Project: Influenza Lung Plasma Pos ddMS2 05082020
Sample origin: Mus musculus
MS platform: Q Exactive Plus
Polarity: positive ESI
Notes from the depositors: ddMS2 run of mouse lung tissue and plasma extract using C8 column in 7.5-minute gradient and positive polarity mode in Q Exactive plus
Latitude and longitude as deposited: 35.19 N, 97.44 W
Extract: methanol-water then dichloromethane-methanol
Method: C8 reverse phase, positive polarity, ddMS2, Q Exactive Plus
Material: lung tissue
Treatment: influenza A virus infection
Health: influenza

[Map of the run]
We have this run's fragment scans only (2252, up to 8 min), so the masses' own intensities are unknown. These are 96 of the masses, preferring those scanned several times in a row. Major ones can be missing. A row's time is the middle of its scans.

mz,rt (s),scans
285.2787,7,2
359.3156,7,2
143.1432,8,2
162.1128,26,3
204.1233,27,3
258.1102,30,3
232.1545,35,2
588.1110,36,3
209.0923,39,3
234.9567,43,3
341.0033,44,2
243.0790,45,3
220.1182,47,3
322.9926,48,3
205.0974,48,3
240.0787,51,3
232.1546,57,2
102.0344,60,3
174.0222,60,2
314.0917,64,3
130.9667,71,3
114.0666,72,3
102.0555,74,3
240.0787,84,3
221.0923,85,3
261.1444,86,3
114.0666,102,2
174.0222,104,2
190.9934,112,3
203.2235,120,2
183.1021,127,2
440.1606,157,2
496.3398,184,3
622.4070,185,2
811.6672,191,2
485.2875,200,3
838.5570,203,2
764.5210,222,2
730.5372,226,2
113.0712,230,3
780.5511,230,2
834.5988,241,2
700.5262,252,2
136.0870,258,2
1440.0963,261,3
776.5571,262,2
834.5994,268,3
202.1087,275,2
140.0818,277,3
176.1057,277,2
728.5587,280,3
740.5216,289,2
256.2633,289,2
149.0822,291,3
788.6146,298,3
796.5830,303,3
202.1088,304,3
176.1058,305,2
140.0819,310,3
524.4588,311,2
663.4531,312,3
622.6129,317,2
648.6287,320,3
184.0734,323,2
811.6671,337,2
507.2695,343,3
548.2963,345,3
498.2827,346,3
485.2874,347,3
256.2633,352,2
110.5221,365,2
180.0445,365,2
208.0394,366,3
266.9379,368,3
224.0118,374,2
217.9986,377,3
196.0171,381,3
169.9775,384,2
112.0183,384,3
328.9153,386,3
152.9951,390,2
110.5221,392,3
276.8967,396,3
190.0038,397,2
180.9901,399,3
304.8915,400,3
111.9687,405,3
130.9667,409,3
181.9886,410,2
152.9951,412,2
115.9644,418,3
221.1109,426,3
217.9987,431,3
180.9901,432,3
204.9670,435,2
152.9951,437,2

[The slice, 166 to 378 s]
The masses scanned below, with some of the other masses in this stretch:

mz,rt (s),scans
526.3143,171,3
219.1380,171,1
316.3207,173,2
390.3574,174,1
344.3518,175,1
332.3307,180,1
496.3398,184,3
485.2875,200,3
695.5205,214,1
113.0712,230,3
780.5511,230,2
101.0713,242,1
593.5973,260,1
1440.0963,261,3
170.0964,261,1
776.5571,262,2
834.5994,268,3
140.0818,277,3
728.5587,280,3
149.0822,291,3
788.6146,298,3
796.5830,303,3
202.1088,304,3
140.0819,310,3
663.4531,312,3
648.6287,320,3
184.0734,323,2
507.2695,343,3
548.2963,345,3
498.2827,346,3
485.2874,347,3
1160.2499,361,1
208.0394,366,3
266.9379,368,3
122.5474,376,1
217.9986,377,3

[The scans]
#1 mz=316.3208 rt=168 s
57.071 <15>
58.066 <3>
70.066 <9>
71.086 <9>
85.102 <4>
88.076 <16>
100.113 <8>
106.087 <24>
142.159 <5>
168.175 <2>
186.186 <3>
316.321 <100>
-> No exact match. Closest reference: Lauryldiethanolamine, CCCCCCCCCCCCN(CCO)CCO ([M+H]+ 274.2741), shifted by +42.0470 (+C3H6). That gives C19H41NO2 ([M+H]+). Reads as C3H6 more (longer chain). The formula is firmer than the structure.
Annotated peaks: m/z 316.321 C19H42NO2+ precursor; m/z 106.087 C4H12NO2+; m/z 100.113 C6H14N+; m/z 88.076 C4H10NO+; m/z 85.102 C6H13+; m/z 71.086 C5H11+; m/z 70.066 C4H8N+; m/z 58.066 C3H8N+; m/z 57.071 C4H9+

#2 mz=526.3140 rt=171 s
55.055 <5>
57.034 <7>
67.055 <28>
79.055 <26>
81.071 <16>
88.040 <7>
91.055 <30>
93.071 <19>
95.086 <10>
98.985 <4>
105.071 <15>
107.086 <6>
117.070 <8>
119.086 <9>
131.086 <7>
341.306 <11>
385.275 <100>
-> The ion is C24H49NO9P+. (p = 0.98). Likely class: Glycerophospholipids.
Annotated peaks: m/z 385.275 C18H42O6P+; m/z 341.306 C21H41O3+; m/z 131.086 C10H11+; m/z 119.086 C9H11+; m/z 117.070 C9H9+; m/z 107.086 C8H11+; m/z 105.071 C8H9+; m/z 98.985 H4O4P+; m/z 95.086 C7H11+; m/z 93.071 C7H9+; m/z 91.055 C7H7+; m/z 88.040 C3H6NO2+; m/z 81.071 C6H9+; m/z 79.055 C6H7+; m/z 67.055 C5H7+; m/z 57.034 C3H5O+; m/z 55.055 C4H7+

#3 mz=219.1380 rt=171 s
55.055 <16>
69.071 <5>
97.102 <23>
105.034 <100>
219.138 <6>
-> The ion is C14H19O2+. (p = 0.99). Likely class: Benzene and substituted derivatives.
Annotated peaks: m/z 219.138 C14H19O2+ precursor; m/z 105.034 C7H5O+; m/z 97.102 C7H13+; m/z 69.071 C5H9+; m/z 55.055 C4H7+

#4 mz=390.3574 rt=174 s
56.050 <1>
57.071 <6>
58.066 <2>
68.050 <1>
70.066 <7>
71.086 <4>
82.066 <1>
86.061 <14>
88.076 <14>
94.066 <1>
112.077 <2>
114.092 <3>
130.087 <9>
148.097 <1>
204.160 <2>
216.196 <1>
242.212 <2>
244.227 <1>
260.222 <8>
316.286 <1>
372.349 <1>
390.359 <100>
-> The ion is C22H48NO4+. (p = 0.99).
Annotated peaks: m/z 390.359 C22H48NO4+ precursor; m/z 372.349 C22H46NO3+; m/z 316.286 C18H38NO3+; m/z 260.222 C14H30NO3+; m/z 204.160 C10H22NO3+; m/z 130.087 C6H12NO2+; m/z 114.092 C6H12NO+; m/z 112.077 C6H10NO+; m/z 94.066 C6H8N+; m/z 88.076 C4H10NO+; m/z 86.061 C4H8NO+; m/z 82.066 C5H8N+; m/z 71.086 C5H11+; m/z 70.066 C4H8N+; m/z 68.050 C4H6N+; m/z 58.066 C3H8N+; m/z 57.071 C4H9+; m/z 56.050 C3H6N+

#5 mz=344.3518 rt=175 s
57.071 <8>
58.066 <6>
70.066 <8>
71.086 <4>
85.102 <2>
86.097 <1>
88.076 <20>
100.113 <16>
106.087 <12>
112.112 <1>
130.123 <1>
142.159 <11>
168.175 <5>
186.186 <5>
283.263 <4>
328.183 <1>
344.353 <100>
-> The ion is C21H46NO2+. (p = 0.94).
Structure candidates for C21H45NO2 [M+H]+, most likely first: 0.18 2-[heptadecyl(2-hydroxyethyl)amino]ethanol, CCCCCCCCCCCCCCCCCN(CCO)CCO; 0.82 none of these
Annotated peaks: m/z 344.353 C21H46NO2+ precursor; m/z 186.186 C11H24NO+; m/z 168.175 C11H22N+; m/z 142.159 C9H20N+; m/z 130.123 C7H16NO+; m/z 112.112 C7H14N+; m/z 106.087 C4H12NO2+; m/z 100.113 C6H14N+; m/z 88.076 C4H10NO+; m/z 86.097 C5H12N+; m/z 85.102 C6H13+; m/z 71.086 C5H11+; m/z 70.066 C4H8N+; m/z 58.066 C3H8N+; m/z 57.071 C4H9+

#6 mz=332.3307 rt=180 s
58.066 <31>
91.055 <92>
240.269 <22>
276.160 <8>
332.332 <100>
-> The ion is C23H42N+. (p = 1.00). Likely class: Benzene and substituted derivatives.
Annotated peaks: m/z 332.332 C23H42N+ precursor; m/z 240.269 C16H34N+; m/z 91.055 C7H7+; m/z 58.066 C3H8N+

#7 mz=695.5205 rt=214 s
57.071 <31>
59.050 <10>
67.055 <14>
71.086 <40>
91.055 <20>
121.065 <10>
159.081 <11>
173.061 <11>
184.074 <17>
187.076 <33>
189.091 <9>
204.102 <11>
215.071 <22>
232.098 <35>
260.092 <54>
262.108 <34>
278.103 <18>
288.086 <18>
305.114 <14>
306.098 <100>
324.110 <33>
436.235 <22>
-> By mass alone: 91.055 C7H7+, 71.086 C5H11+, 67.055 C5H7+, 59.050 C3H7O+, 57.071 C4H9+. No formula scored well. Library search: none.

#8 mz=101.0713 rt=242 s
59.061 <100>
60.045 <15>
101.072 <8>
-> Ion C4H9N2O+, likely [M+H]+ of C4H8N2O; structure open. (p = 0.82). Likely class: Carboxylic acids and derivatives.
Structure candidates for C4H8N2O [M+H]+, most likely first: 0.20 N-(1-aminoethylidene)acetamide, CC(=O)N=C(C)N; 0.05 N-(methyliminomethyl)acetamide, CN=CNC(C)=O; 0.75 none of these
Annotated peaks: m/z 101.072 C4H9N2O+ precursor; m/z 60.045 C2H6NO+; m/z 59.061 C2H7N2+

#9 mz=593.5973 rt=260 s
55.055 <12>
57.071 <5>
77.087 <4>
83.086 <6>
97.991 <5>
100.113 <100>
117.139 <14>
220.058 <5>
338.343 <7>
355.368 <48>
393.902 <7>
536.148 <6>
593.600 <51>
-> [M+H]+ of C38H76N2O2; a weak lead is N-[6-(hexadecanoylamino)hexyl]hexadecanamide, CCCCCCCCCCCCCCCC(=O)NCCCCCCNC(=O)CCCCCCCCCCCCCCC or something close to it. (p = 0.53). Likely class: Fatty Acyls.
Annotated peaks: m/z 593.600 C38H77N2O2+ precursor; m/z 338.343 C22H44NO+; m/z 117.139 C6H17N2+; m/z 100.113 C6H14N+; m/z 83.086 C6H11+; m/z 57.071 C4H9+; m/z 55.055 C4H7+

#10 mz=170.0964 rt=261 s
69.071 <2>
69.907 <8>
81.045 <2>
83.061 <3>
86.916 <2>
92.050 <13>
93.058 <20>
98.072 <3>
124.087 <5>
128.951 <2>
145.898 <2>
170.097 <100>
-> The ion is C12H12N+. (p = 0.98). Likely class: Benzene and substituted derivatives. A better scan would help confirm this.
Annotated peaks: m/z 170.097 C12H12N+ precursor; m/z 93.058 C6H7N+•; m/z 92.050 C6H6N+

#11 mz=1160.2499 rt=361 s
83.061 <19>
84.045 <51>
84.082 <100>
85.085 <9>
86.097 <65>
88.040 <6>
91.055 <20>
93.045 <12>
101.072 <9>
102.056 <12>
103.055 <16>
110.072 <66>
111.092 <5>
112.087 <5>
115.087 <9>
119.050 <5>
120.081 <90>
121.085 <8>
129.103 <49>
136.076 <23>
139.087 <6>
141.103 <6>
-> By mass alone: 136.076 C8H10NO+, 120.081 C8H10N+, 115.087 C5H11N2O+, 112.087 C5H10N3+, 110.072 C5H8N3+, 103.055 C8H7+, 102.056 C4H8NO2+, 101.072 C4H9N2O+, 93.045 C5H5N2+, 91.055 C7H7+, 88.040 C3H6NO2+, 86.097 C5H12N+, 84.082 C5H10N+, 84.045 C4H6NO+, 83.061 C4H7N2+. No formula scored well. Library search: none.

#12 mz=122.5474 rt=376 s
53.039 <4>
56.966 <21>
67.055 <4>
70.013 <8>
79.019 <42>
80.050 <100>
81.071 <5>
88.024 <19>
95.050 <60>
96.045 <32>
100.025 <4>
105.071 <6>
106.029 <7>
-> No formula scored well. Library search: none.

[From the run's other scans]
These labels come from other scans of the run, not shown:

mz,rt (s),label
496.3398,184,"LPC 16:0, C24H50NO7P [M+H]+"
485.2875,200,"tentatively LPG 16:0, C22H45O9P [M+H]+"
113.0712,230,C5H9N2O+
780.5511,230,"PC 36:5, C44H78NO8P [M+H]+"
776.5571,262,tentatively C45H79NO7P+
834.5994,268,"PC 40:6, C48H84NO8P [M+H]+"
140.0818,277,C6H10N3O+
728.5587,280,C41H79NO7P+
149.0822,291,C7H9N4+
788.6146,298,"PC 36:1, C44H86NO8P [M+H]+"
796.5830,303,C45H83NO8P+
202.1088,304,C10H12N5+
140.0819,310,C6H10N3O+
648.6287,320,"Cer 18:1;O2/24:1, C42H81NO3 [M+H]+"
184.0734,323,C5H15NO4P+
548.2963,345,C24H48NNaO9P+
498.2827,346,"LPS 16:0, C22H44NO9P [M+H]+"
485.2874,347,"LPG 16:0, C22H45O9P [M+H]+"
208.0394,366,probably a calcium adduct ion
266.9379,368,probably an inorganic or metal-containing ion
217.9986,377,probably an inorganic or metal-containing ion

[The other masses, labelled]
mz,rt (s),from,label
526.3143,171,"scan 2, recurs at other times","C24H49NO9P+ (perhaps background, or a peak's tail)"
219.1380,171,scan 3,C14H19O2+
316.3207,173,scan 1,probably C19H41NO2 [M+H]+
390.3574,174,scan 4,C22H48NO4+
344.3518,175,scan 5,C21H46NO2+
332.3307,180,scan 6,C23H42N+
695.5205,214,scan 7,unknown
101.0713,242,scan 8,probably C4H8N2O [M+H]+
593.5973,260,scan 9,"tentatively N-[6-(hexadecanoylamino)hexyl]hexadecanamide or an isomer, C38H76N2O2 [M+H]+, usually a lab contaminant"
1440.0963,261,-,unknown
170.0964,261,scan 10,probably C12H12N+
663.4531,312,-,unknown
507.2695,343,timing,probably [M+Na]+ of the molecule that gives 485.2874 (LPG 16:0)
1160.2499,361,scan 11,unknown
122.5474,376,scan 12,unknown

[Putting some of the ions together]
- At 347 s, 2 masses probably come from one molecule, LPG 16:0 (C22H45O9P): 485.2874 [M+H]+ and 507.2695 [M+Na]+.